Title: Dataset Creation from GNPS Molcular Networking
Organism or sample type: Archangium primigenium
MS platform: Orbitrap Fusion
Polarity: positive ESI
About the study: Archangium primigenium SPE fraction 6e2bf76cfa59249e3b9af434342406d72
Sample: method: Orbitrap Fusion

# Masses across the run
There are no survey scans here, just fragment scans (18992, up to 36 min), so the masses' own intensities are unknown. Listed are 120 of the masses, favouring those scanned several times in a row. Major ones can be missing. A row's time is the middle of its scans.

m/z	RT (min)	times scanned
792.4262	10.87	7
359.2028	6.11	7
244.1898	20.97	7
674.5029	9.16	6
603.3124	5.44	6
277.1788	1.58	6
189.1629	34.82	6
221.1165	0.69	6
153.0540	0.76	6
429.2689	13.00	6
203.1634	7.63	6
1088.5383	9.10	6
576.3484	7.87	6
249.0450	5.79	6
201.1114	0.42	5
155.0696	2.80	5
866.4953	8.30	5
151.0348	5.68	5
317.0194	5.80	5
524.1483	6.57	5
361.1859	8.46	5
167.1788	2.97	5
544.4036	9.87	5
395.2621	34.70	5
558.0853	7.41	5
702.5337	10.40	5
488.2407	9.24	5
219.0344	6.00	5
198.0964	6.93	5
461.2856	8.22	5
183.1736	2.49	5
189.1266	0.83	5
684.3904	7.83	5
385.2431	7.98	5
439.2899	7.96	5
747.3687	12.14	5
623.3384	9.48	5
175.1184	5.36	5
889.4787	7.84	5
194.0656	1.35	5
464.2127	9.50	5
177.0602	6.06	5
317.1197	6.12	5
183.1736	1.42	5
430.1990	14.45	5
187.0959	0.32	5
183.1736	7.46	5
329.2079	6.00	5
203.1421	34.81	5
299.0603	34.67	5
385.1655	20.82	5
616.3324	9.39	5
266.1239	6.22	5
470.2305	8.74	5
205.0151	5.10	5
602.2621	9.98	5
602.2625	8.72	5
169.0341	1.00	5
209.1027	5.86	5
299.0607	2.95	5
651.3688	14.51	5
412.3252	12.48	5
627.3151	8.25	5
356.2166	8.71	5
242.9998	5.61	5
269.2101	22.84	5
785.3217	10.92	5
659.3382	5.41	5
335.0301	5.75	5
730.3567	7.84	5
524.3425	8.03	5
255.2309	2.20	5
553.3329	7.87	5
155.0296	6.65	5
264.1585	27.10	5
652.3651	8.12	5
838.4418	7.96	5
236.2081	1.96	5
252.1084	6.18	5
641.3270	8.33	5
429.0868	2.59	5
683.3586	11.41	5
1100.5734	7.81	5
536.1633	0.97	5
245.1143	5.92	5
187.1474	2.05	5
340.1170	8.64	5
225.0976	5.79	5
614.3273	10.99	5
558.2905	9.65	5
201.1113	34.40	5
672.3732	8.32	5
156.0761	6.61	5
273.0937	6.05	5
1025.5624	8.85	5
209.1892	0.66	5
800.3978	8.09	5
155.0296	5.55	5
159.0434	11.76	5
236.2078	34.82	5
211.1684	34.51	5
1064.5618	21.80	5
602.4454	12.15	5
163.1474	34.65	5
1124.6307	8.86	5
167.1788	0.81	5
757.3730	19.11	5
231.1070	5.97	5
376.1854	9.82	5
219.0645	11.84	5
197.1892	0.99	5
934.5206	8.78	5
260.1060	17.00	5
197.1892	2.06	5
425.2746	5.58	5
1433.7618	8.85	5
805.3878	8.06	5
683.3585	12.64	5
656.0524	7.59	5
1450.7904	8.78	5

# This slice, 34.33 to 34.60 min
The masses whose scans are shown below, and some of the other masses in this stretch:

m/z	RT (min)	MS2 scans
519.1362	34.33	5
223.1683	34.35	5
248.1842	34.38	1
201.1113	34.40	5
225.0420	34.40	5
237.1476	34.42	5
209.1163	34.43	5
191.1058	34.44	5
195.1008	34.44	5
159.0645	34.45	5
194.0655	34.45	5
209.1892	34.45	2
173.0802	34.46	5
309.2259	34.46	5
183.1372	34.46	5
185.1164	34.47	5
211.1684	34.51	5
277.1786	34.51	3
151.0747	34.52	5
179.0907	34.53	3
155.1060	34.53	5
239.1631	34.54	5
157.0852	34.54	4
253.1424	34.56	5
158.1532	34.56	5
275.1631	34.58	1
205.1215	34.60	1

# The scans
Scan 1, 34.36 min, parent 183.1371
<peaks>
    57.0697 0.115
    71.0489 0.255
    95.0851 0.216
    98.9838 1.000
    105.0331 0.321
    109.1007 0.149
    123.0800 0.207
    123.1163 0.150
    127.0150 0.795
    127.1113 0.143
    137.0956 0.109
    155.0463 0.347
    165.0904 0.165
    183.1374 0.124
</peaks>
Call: Ion C11H19O2+, likely [M+H]+ of C11H18O2; structure open. Some main peaks are unassigned, so the spectrum may be mixed.

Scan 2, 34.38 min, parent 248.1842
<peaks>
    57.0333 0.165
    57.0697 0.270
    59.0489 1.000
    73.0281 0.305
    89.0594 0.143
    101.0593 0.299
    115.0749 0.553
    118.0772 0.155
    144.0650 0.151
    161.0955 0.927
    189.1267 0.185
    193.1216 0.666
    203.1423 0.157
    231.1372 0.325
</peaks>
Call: By mass alone: 115.0749 C6H11O2+, 101.0593 C5H9O2+, 89.0594 C4H9O2+, 73.0281 C3H5O2+, 59.0489 C3H7O+, 57.0697 C4H9+, 57.0333 C3H5O+. Tentative formulas, best first: C12H26NO4+, score 0.09. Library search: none.

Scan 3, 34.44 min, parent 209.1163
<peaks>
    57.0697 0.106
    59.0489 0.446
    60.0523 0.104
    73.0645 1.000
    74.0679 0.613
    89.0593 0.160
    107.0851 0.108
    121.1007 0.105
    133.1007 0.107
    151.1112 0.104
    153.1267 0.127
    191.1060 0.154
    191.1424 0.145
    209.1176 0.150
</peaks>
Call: Ion C12H17O3+, likely [M+H]+ of C12H16O3; structure open.
Peak formulas, by exact mass: m/z 57.0697 C4H9+ | m/z 59.0489 C3H7O+ | m/z 73.0645 C4H9O+ | m/z 107.0851 C8H11+ | m/z 121.1007 C9H13+ (loss of C3H4O3) | m/z 133.1007 C10H13+ (loss of C2H4O3) | m/z 151.1112 C10H15O+ (loss of C2H2O2) | m/z 153.1267 C10H17O+ (loss of C2O2) | m/z 191.1060 C12H15O2+ (loss of H2O) | m/z 209.1176 C12H17O3+ precursor

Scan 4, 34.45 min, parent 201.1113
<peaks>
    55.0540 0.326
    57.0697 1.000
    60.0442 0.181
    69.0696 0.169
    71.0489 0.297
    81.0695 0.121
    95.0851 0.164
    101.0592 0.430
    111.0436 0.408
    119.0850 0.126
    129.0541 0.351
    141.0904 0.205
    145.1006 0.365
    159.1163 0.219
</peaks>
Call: The ion is C10H17O4+.
Peak formulas, by exact mass: m/z 55.0540 C4H7+ | m/z 57.0697 C4H9+ | m/z 69.0696 C5H9+ | m/z 71.0489 C4H7O+ | m/z 81.0695 C6H9+ | m/z 95.0851 C7H11+ | m/z 101.0592 C5H9O2+ | m/z 111.0436 C6H7O2+ (loss of C4H10O2) | m/z 119.0850 C9H11+ | m/z 129.0541 C6H9O3+ (loss of C4H8O) | m/z 141.0904 C8H13O2+ (loss of C2H4O2)

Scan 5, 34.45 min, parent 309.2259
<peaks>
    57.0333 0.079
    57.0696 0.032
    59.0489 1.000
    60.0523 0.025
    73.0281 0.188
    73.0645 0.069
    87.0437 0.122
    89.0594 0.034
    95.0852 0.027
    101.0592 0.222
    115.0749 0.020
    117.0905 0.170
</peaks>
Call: Ion C15H33O6+, likely [M+H]+ of C15H32O6; structure open. Likely class: Organooxygen compounds.
Peak formulas, by exact mass: m/z 57.0333 C3H5O+ | m/z 59.0489 C3H7O+ | m/z 73.0281 C3H5O2+ | m/z 73.0645 C4H9O+ | m/z 87.0437 C4H7O2+ | m/z 101.0592 C5H9O2+ | m/z 117.0905 C6H13O2+

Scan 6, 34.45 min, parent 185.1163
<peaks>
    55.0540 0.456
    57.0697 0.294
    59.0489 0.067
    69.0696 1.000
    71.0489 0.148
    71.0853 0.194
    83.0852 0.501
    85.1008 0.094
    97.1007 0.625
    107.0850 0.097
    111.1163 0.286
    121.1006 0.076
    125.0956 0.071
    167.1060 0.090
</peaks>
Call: Ion C10H17O3+, likely [M+H]+ of C10H16O3; structure open.
Peak formulas, by exact mass: m/z 55.0540 C4H7+ | m/z 57.0697 C4H9+ | m/z 59.0489 C3H7O+ | m/z 69.0696 C5H9+ | m/z 71.0489 C4H7O+ | m/z 71.0853 C5H11+ | m/z 83.0852 C6H11+ | m/z 85.1008 C6H13+ | m/z 97.1007 C7H13+ (loss of C3H4O3) | m/z 107.0850 C8H11+ (loss of C2H6O3) | m/z 111.1163 C8H15+ (loss of C2H2O3) | m/z 121.1006 C9H13+ (loss of CH2O2 + H2O) | m/z 125.0956 C8H13O+ (loss of C2H4O2) | m/z 167.1060 C10H15O2+ (loss of H2O)

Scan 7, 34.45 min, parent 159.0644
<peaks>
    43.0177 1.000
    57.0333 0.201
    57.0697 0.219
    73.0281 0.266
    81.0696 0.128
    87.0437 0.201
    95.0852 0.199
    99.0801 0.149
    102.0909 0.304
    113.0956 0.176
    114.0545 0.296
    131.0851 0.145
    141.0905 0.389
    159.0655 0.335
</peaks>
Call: Ion C7H11O4+, likely [M+H]+ of C7H10O4; structure open.
Peak formulas, by exact mass: m/z 43.0177 C2H3O+ | m/z 57.0333 C3H5O+ | m/z 57.0697 C4H9+ | m/z 73.0281 C3H5O2+ (loss of C4H6O2) | m/z 81.0696 C6H9+ (loss of CH2O4) | m/z 87.0437 C4H7O2+ (loss of C3H4O2) | m/z 159.0655 C7H11O4+ precursor

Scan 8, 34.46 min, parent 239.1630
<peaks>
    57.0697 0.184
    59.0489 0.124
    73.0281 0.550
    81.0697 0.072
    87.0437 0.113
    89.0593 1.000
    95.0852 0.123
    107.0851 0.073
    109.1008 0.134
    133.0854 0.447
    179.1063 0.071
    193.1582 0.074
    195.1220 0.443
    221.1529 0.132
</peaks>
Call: The ion is C14H23O3+.
Peak formulas, by exact mass: m/z 57.0697 C4H9+ | m/z 59.0489 C3H7O+ | m/z 73.0281 C3H5O2+ | m/z 81.0697 C6H9+ | m/z 87.0437 C4H7O2+ | m/z 95.0852 C7H11+ | m/z 107.0851 C8H11+ | m/z 109.1008 C8H13+ | m/z 179.1063 C11H15O2+ (loss of C3H8O) | m/z 193.1582 C13H21O+ (loss of CH2O2) | m/z 221.1529 C14H21O2+ (loss of H2O)

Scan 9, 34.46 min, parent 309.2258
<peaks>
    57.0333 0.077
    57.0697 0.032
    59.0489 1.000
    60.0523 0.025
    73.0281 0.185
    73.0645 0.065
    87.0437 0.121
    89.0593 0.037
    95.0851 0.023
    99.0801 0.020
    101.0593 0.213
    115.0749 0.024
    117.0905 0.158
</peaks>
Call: Ion C15H33O6+, likely [M+H]+ of C15H32O6; structure open. Likely class: Organooxygen compounds.
Peak formulas, by exact mass: m/z 57.0333 C3H5O+ | m/z 59.0489 C3H7O+ | m/z 73.0281 C3H5O2+ | m/z 73.0645 C4H9O+ | m/z 87.0437 C4H7O2+ | m/z 101.0593 C5H9O2+ | m/z 117.0905 C6H13O2+

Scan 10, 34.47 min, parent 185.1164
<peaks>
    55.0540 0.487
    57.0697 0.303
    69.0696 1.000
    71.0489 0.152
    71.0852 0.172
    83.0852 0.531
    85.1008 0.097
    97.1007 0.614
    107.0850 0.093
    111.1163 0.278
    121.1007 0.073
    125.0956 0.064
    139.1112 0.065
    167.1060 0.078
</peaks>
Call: Ion C10H17O3+, likely [M+H]+ of C10H16O3; structure open.
Peak formulas, by exact mass: m/z 55.0540 C4H7+ | m/z 57.0697 C4H9+ | m/z 69.0696 C5H9+ | m/z 71.0489 C4H7O+ | m/z 71.0852 C5H11+ | m/z 83.0852 C6H11+ | m/z 85.1008 C6H13+ | m/z 97.1007 C7H13+ (loss of C3H4O3) | m/z 107.0850 C8H11+ (loss of C2H6O3) | m/z 111.1163 C8H15+ (loss of C2H2O3) | m/z 121.1007 C9H13+ (loss of CH2O2 + H2O) | m/z 125.0956 C8H13O+ (loss of C2H4O2) | m/z 139.1112 C9H15O+ (loss of CH2O2) | m/z 167.1060 C10H15O2+ (loss of H2O)

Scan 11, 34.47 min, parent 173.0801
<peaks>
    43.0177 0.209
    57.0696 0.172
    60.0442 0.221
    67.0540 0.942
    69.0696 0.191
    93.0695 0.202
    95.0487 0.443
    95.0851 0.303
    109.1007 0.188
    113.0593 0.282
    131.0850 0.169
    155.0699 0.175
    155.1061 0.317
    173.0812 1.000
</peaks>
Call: Ion C8H13O4+, likely [M+H]+ of C8H12O4; structure open.
Peak formulas, by exact mass: m/z 43.0177 C2H3O+ | m/z 57.0696 C4H9+ | m/z 67.0540 C5H7+ | m/z 69.0696 C5H9+ | m/z 93.0695 C7H9+ (loss of CH4O4) | m/z 95.0487 C6H7O+ (loss of C2H6O3) | m/z 95.0851 C7H11+ (loss of CH2O4) | m/z 113.0593 C6H9O2+ (loss of C2H4O2) | m/z 155.0699 C8H11O3+ (loss of H2O) | m/z 173.0812 C8H13O4+ precursor

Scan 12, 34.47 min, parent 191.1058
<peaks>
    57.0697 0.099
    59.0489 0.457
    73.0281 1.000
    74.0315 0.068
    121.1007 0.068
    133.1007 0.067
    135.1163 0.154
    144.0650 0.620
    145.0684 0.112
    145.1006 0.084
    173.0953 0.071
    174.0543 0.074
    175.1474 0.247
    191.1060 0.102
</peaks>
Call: The ion is C12H15O2+.
Peak formulas, by exact mass: m/z 57.0697 C4H9+ | m/z 59.0489 C3H7O+ | m/z 73.0281 C3H5O2+ | m/z 121.1007 C9H13+ (loss of C3H2O2) | m/z 133.1007 C10H13+ (loss of C2H2O2) | m/z 135.1163 C10H15+ (loss of C2O2) | m/z 145.1006 C11H13+ (loss of CH2O2) | m/z 173.0953 C12H13O+ (loss of H2O) | m/z 191.1060 C12H15O2+ precursor

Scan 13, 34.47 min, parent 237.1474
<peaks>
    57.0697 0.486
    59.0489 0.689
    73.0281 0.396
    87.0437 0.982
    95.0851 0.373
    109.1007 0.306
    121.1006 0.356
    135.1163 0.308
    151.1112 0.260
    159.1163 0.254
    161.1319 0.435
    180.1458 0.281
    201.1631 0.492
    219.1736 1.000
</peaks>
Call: Ion C14H21O3+, likely [M+H]+ of C14H20O3; structure open.
Peak formulas, by exact mass: m/z 57.0697 C4H9+ | m/z 59.0489 C3H7O+ | m/z 73.0281 C3H5O2+ | m/z 87.0437 C4H7O2+ | m/z 95.0851 C7H11+ | m/z 109.1007 C8H13+ | m/z 121.1006 C9H13+ | m/z 135.1163 C10H15+ | m/z 151.1112 C10H15O+ (loss of C4H6O2) | m/z 159.1163 C12H15+ (loss of C2H6O3) | m/z 161.1319 C12H17+ (loss of C2H4O3)

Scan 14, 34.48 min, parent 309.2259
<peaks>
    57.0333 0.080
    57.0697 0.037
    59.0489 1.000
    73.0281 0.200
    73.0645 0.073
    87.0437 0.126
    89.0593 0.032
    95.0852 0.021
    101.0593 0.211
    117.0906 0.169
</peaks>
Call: Ion C15H33O6+, likely [M+H]+ of C15H32O6; structure open. Likely class: Organooxygen compounds.
Peak formulas, by exact mass: m/z 57.0333 C3H5O+ | m/z 59.0489 C3H7O+ | m/z 73.0281 C3H5O2+ | m/z 73.0645 C4H9O+ | m/z 87.0437 C4H7O2+ | m/z 101.0593 C5H9O2+ | m/z 117.0906 C6H13O2+

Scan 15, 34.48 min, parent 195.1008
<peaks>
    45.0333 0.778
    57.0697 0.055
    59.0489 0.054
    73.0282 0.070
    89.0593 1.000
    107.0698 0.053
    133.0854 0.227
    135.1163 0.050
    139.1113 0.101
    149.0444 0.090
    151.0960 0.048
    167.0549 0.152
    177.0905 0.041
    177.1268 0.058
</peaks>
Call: The ion is C11H15O3+.
Peak formulas, by exact mass: m/z 45.0333 C2H5O+ | m/z 57.0697 C4H9+ | m/z 59.0489 C3H7O+ | m/z 73.0282 C3H5O2+ | m/z 107.0698 C4H11O3+ (loss of C7H4) | m/z 139.1113 C9H15O+ (loss of C2O2) | m/z 177.0905 C11H13O2+ (loss of H2O)

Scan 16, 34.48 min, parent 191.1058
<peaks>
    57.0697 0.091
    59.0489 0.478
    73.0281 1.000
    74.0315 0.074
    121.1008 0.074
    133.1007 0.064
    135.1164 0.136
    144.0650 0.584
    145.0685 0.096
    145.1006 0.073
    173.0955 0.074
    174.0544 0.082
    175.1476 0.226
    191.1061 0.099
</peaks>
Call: The ion is C12H15O2+.
Peak formulas, by exact mass: m/z 57.0697 C4H9+ | m/z 59.0489 C3H7O+ | m/z 73.0281 C3H5O2+ | m/z 121.1008 C9H13+ (loss of C3H2O2) | m/z 133.1007 C10H13+ (loss of C2H2O2) | m/z 135.1164 C10H15+ (loss of C2O2) | m/z 145.1006 C11H13+ (loss of CH2O2) | m/z 173.0955 C12H13O+ (loss of H2O) | m/z 191.1061 C12H15O2+ precursor

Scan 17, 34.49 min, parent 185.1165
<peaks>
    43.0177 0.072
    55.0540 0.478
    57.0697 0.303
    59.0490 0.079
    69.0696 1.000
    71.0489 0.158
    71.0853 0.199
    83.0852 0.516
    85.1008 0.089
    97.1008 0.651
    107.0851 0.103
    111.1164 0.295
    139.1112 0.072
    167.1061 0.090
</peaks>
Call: Ion C10H17O3+, likely [M+H]+ of C10H16O3; structure open.
Peak formulas, by exact mass: m/z 43.0177 C2H3O+ | m/z 55.0540 C4H7+ | m/z 57.0697 C4H9+ | m/z 59.0490 C3H7O+ | m/z 69.0696 C5H9+ | m/z 71.0489 C4H7O+ | m/z 71.0853 C5H11+ | m/z 83.0852 C6H11+ | m/z 85.1008 C6H13+ | m/z 97.1008 C7H13+ (loss of C3H4O3) | m/z 107.0851 C8H11+ (loss of C2H6O3) | m/z 111.1164 C8H15+ (loss of C2H2O3) | m/z 139.1112 C9H15O+ (loss of CH2O2) | m/z 167.1061 C10H15O2+ (loss of H2O)

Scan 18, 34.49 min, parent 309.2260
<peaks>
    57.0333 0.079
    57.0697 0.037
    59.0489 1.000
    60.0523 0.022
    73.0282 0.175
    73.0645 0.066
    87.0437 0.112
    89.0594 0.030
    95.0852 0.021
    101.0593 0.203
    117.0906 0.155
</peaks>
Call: Ion C15H33O6+, likely [M+H]+ of C15H32O6; structure open. Likely class: Organooxygen compounds.
Peak formulas, by exact mass: m/z 57.0333 C3H5O+ | m/z 59.0489 C3H7O+ | m/z 73.0282 C3H5O2+ | m/z 73.0645 C4H9O+ | m/z 87.0437 C4H7O2+ | m/z 101.0593 C5H9O2+ | m/z 117.0906 C6H13O2+

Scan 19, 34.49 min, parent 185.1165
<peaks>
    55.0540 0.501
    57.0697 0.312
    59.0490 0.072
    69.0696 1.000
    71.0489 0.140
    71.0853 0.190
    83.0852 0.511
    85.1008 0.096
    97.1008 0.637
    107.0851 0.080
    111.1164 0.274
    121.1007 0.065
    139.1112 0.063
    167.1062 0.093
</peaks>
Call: Ion C10H17O3+, likely [M+H]+ of C10H16O3; structure open.
Peak formulas, by exact mass: m/z 55.0540 C4H7+ | m/z 57.0697 C4H9+ | m/z 59.0490 C3H7O+ | m/z 69.0696 C5H9+ | m/z 71.0489 C4H7O+ | m/z 71.0853 C5H11+ | m/z 83.0852 C6H11+ | m/z 85.1008 C6H13+ | m/z 97.1008 C7H13+ (loss of C3H4O3) | m/z 107.0851 C8H11+ (loss of C2H6O3) | m/z 111.1164 C8H15+ (loss of C2H2O3) | m/z 121.1007 C9H13+ (loss of CH2O2 + H2O) | m/z 139.1112 C9H15O+ (loss of CH2O2) | m/z 167.1062 C10H15O2+ (loss of H2O)

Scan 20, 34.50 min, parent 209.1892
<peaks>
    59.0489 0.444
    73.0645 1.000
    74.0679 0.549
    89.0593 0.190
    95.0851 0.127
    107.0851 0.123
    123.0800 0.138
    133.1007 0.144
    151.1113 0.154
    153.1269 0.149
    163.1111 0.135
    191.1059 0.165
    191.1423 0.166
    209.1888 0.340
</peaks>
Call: Ion C14H25O+, likely [M+H]+ of C14H24O; structure open.
Peak formulas, by exact mass: m/z 59.0489 C3H7O+ | m/z 73.0645 C4H9O+ | m/z 95.0851 C7H11+ | m/z 107.0851 C8H11+ | m/z 123.0800 C8H11O+ (loss of C6H14) | m/z 151.1113 C10H15O+ (loss of C4H10) | m/z 153.1269 C10H17O+ (loss of C4H8) | m/z 209.1888 C14H25O+ precursor

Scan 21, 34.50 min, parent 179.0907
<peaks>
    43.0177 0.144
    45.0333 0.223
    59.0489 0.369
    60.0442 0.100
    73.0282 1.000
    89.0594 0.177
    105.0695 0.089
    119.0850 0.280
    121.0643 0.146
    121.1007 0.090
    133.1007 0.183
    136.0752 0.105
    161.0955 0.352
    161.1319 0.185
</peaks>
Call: Ion C7H15O5+, likely [M+H]+ of C7H14O5; structure open.
Peak formulas, by exact mass: m/z 43.0177 C2H3O+ | m/z 45.0333 C2H5O+ | m/z 59.0489 C3H7O+ | m/z 73.0282 C3H5O2+ | m/z 89.0594 C4H9O2+ (loss of C3H6O3)

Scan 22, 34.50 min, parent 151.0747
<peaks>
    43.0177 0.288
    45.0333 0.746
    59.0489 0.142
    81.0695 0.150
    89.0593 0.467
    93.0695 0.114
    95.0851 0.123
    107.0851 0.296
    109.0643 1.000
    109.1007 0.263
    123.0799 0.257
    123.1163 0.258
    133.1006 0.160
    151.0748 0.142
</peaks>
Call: The ion is C9H11O2+.
Peak formulas, by exact mass: m/z 43.0177 C2H3O+ | m/z 45.0333 C2H5O+ | m/z 59.0489 C3H7O+ (loss of C6H4O) | m/z 81.0695 C6H9+ (loss of C3H2O2) | m/z 93.0695 C7H9+ (loss of C2H2O2) | m/z 95.0851 C7H11+ (loss of C2O2) | m/z 107.0851 C8H11+ (loss of CO2) | m/z 109.0643 C7H9O+ (loss of C2H2O) | m/z 123.0799 C8H11O+ (loss of CO) | m/z 151.0748 C9H11O2+ precursor

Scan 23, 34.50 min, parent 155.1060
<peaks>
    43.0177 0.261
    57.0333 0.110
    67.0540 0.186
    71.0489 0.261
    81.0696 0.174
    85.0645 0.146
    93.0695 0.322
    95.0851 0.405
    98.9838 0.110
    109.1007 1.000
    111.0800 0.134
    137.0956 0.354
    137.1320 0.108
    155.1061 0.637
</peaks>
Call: The ion is C9H15O2+.
Peak formulas, by exact mass: m/z 43.0177 C2H3O+ | m/z 57.0333 C3H5O+ (loss of C6H10O) | m/z 67.0540 C5H7+ (loss of C4H8O2) | m/z 71.0489 C4H7O+ (loss of C5H8O) | m/z 81.0696 C6H9+ (loss of C3H6O2) | m/z 85.0645 C5H9O+ (loss of C4H6O) | m/z 93.0695 C7H9+ (loss of C2H6O2) | m/z 95.0851 C7H11+ (loss of C2H4O2) | m/z 109.1007 C8H13+ (loss of CH2O2) | m/z 111.0800 C7H11O+ (loss of C2H4O) | m/z 137.0956 C9H13O+ (loss of H2O) | m/z 155.1061 C9H15O2+ precursor

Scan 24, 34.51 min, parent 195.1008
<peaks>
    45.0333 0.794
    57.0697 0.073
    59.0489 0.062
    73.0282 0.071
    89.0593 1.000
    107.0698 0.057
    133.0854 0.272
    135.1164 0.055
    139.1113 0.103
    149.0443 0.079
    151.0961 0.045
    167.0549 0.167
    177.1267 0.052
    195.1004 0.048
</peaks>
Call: The ion is C11H15O3+.
Peak formulas, by exact mass: m/z 45.0333 C2H5O+ | m/z 57.0697 C4H9+ | m/z 59.0489 C3H7O+ | m/z 73.0282 C3H5O2+ | m/z 107.0698 C4H11O3+ (loss of C7H4) | m/z 139.1113 C9H15O+ (loss of C2O2) | m/z 195.1004 C11H15O3+ precursor

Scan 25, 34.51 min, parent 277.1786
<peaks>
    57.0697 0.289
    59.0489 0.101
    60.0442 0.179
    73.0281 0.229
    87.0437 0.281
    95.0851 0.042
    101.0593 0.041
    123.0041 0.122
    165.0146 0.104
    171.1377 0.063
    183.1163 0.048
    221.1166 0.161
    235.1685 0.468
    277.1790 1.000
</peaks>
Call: Ion C17H25O3+, likely [M+H]+ of C17H24O3; structure open.
Peak formulas, by exact mass: m/z 57.0697 C4H9+ | m/z 59.0489 C3H7O+ | m/z 73.0281 C3H5O2+ | m/z 87.0437 C4H7O2+ | m/z 95.0851 C7H11+ | m/z 101.0593 C5H9O2+ | m/z 171.1377 C10H19O2+ | m/z 183.1163 C14H15+ | m/z 221.1166 C13H17O3+ (loss of C4H8) | m/z 235.1685 C15H23O2+ (loss of C2H2O) | m/z 277.1790 C17H25O3+ precursor

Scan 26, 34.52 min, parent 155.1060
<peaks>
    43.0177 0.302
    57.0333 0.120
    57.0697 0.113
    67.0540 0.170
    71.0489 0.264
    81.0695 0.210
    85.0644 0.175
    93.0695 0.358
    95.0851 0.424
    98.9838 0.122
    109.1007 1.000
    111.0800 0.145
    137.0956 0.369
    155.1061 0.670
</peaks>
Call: The ion is C9H15O2+.
Peak formulas, by exact mass: m/z 43.0177 C2H3O+ | m/z 57.0333 C3H5O+ (loss of C6H10O) | m/z 57.0697 C4H9+ (loss of C5H6O2) | m/z 67.0540 C5H7+ (loss of C4H8O2) | m/z 71.0489 C4H7O+ (loss of C5H8O) | m/z 81.0695 C6H9+ (loss of C3H6O2) | m/z 85.0644 C5H9O+ (loss of C4H6O) | m/z 93.0695 C7H9+ (loss of C2H6O2) | m/z 95.0851 C7H11+ (loss of C2H4O2) | m/z 109.1007 C8H13+ (loss of CH2O2) | m/z 111.0800 C7H11O+ (loss of C2H4O) | m/z 137.0956 C9H13O+ (loss of H2O) | m/z 155.1061 C9H15O2+ precursor

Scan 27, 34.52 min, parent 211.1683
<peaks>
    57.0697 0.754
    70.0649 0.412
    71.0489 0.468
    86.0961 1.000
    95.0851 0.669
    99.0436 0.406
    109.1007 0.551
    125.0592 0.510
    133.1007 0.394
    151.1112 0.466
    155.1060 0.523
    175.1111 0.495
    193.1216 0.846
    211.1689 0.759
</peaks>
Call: Losses from the precursor: C4H8 to 155.1060. By mass alone: 155.1060 C9H15O2+, 151.1112 C10H15O+, 125.0592 C7H9O2+, 109.1007 C8H13+, 99.0436 C5H7O2+, 95.0851 C7H11+, 71.0489 C4H7O+, 57.0697 C4H9+. No confident formula. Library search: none.

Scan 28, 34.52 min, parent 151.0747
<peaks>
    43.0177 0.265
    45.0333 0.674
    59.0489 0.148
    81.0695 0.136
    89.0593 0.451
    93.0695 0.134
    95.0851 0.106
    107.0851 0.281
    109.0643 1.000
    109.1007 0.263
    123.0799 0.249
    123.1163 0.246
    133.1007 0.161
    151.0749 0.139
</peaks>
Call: The ion is C9H11O2+.
Peak formulas, by exact mass: m/z 43.0177 C2H3O+ | m/z 45.0333 C2H5O+ | m/z 59.0489 C3H7O+ (loss of C6H4O) | m/z 81.0695 C6H9+ (loss of C3H2O2) | m/z 93.0695 C7H9+ (loss of C2H2O2) | m/z 95.0851 C7H11+ (loss of C2O2) | m/z 107.0851 C8H11+ (loss of CO2) | m/z 109.0643 C7H9O+ (loss of C2H2O) | m/z 123.0799 C8H11O+ (loss of CO) | m/z 151.0749 C9H11O2+ precursor

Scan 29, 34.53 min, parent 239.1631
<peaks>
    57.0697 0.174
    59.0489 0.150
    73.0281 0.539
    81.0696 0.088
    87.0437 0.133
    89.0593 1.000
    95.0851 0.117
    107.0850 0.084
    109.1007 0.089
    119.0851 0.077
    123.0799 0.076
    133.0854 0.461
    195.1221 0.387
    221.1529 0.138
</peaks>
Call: The ion is C14H23O3+.
Peak formulas, by exact mass: m/z 57.0697 C4H9+ | m/z 59.0489 C3H7O+ | m/z 73.0281 C3H5O2+ | m/z 81.0696 C6H9+ | m/z 87.0437 C4H7O2+ | m/z 95.0851 C7H11+ | m/z 107.0850 C8H11+ | m/z 109.1007 C8H13+ | m/z 119.0851 C9H11+ | m/z 123.0799 C8H11O+ | m/z 221.1529 C14H21O2+ (loss of H2O)

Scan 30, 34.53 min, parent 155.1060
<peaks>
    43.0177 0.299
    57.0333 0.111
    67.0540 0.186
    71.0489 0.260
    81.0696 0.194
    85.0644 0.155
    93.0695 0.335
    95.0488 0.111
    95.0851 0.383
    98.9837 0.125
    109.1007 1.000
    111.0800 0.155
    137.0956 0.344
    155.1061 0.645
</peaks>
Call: The ion is C9H15O2+.
Peak formulas, by exact mass: m/z 43.0177 C2H3O+ | m/z 57.0333 C3H5O+ (loss of C6H10O) | m/z 67.0540 C5H7+ (loss of C4H8O2) | m/z 71.0489 C4H7O+ (loss of C5H8O) | m/z 81.0696 C6H9+ (loss of C3H6O2) | m/z 85.0644 C5H9O+ (loss of C4H6O) | m/z 93.0695 C7H9+ (loss of C2H6O2) | m/z 95.0488 C6H7O+ (loss of C3H8O) | m/z 95.0851 C7H11+ (loss of C2H4O2) | m/z 109.1007 C8H13+ (loss of CH2O2) | m/z 111.0800 C7H11O+ (loss of C2H4O) | m/z 137.0956 C9H13O+ (loss of H2O) | m/z 155.1061 C9H15O2+ precursor

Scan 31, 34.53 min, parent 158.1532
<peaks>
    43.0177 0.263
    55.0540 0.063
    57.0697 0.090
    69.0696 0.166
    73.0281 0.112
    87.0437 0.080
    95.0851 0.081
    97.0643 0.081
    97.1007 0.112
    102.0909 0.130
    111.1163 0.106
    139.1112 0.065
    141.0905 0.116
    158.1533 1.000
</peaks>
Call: Ion C9H20NO+, likely [M+H]+ of C9H19NO; structure open.
Peak formulas, by exact mass: m/z 43.0177 C2H3O+ | m/z 55.0540 C4H7+ | m/z 57.0697 C4H9+ | m/z 69.0696 C5H9+ (loss of C4H11NO) | m/z 95.0851 C7H11+ | m/z 97.1007 C7H13+ (loss of C2H7NO) | m/z 102.0909 C5H12NO+ (loss of C4H8) | m/z 111.1163 C8H15+ (loss of CH5NO) | m/z 158.1533 C9H20NO+ precursor

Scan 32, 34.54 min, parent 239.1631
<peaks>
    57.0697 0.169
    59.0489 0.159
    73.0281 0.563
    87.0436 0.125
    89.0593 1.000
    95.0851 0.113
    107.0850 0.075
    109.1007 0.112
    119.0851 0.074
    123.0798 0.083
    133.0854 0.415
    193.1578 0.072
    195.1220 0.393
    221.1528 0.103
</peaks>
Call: The ion is C14H23O3+.
Peak formulas, by exact mass: m/z 57.0697 C4H9+ | m/z 59.0489 C3H7O+ | m/z 73.0281 C3H5O2+ | m/z 87.0436 C4H7O2+ | m/z 95.0851 C7H11+ | m/z 107.0850 C8H11+ | m/z 109.1007 C8H13+ | m/z 119.0851 C9H11+ | m/z 123.0798 C8H11O+ | m/z 193.1578 C13H21O+ (loss of CH2O2) | m/z 221.1528 C14H21O2+ (loss of H2O)

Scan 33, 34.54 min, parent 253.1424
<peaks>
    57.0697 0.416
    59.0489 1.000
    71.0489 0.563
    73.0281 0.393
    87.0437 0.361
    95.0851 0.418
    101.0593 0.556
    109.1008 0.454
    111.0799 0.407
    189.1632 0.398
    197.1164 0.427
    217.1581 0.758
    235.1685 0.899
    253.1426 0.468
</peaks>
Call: The ion is C14H21O4+.
Peak formulas, by exact mass: m/z 57.0697 C4H9+ | m/z 59.0489 C3H7O+ | m/z 71.0489 C4H7O+ | m/z 73.0281 C3H5O2+ | m/z 87.0437 C4H7O2+ | m/z 95.0851 C7H11+ | m/z 101.0593 C5H9O2+ | m/z 109.1008 C8H13+ | m/z 111.0799 C7H11O+ | m/z 197.1164 C11H17O3+ (loss of C3H4O) | m/z 253.1426 C14H21O4+ precursor

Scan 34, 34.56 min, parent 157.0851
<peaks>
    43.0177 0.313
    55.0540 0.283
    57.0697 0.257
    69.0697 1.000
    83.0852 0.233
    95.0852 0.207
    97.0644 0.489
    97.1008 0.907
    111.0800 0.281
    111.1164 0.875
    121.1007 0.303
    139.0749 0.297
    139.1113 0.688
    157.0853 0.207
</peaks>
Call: Ion C8H13O3+, likely [M+H]+ of C8H12O3; structure open.
Peak formulas, by exact mass: m/z 43.0177 C2H3O+ | m/z 55.0540 C4H7+ | m/z 57.0697 C4H9+ | m/z 69.0697 C5H9+ (loss of C3H4O3) | m/z 83.0852 C6H11+ (loss of C2H2O3) | m/z 95.0852 C7H11+ (loss of CH2O3) | m/z 97.0644 C6H9O+ (loss of C2H4O2) | m/z 111.0800 C7H11O+ (loss of CH2O2) | m/z 139.0749 C8H11O2+ (loss of H2O) | m/z 157.0853 C8H13O3+ precursor

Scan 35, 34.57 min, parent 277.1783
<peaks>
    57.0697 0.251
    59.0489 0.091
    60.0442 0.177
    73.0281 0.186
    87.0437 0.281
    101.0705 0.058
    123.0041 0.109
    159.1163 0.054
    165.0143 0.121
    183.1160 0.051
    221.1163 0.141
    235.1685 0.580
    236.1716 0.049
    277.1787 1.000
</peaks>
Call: Best ion formula, uncertain: C17H25O3+.
Peak formulas, by exact mass: m/z 57.0697 C4H9+ | m/z 59.0489 C3H7O+ | m/z 73.0281 C3H5O2+ | m/z 87.0437 C4H7O2+ | m/z 159.1163 C12H15+ | m/z 183.1160 C14H15+ | m/z 221.1163 C13H17O3+ (loss of C4H8) | m/z 235.1685 C15H23O2+ (loss of C2H2O) | m/z 277.1787 C17H25O3+ precursor

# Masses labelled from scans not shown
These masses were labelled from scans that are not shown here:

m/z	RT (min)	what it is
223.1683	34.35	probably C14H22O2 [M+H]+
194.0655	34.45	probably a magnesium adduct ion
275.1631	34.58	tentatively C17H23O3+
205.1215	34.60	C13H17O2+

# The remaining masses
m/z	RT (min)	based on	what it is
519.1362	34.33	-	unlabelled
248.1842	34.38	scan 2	unlabelled
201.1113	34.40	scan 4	C10H17O4+
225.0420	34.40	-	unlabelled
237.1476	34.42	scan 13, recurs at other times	probably C14H20O3 [M+H]+ (perhaps background, or a peak's tail)
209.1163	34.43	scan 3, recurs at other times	probably C12H16O3 [M+H]+ (perhaps background, or a peak's tail)
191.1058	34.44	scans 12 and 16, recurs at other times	C12H15O2+ (perhaps background, or a peak's tail)
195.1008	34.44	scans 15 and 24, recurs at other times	C11H15O3+ (perhaps background, or a peak's tail)
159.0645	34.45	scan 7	probably C7H10O4 [M+H]+
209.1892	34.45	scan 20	probably C14H24O [M+H]+
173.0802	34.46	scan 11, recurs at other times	probably C8H12O4 [M+H]+ (perhaps background, or a peak's tail)
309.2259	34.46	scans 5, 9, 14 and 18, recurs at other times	probably C15H32O6 [M+H]+ (perhaps background, or a peak's tail)
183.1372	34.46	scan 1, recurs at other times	probably C11H18O2 [M+H]+ (the spectrum may be mixed) (perhaps background, or a peak's tail)
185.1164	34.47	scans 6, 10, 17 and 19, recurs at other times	probably C10H16O3 [M+H]+ (perhaps background, or a peak's tail)
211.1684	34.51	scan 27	unlabelled
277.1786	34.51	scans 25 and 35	probably C17H24O3 [M+H]+
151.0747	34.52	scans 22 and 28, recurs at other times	C9H11O2+ (perhaps background, or a peak's tail)
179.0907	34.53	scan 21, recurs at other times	probably C7H14O5 [M+H]+ (perhaps background, or a peak's tail)
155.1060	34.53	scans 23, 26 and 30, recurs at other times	C9H15O2+ (perhaps background, or a peak's tail)
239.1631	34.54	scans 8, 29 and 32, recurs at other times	C14H23O3+ (perhaps background, or a peak's tail)
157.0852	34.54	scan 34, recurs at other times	probably C8H12O3 [M+H]+ (perhaps background, or a peak's tail)
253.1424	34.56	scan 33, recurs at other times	C14H21O4+ (perhaps background, or a peak's tail)
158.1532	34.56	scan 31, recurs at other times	probably C9H19NO [M+H]+ (perhaps background, or a peak's tail)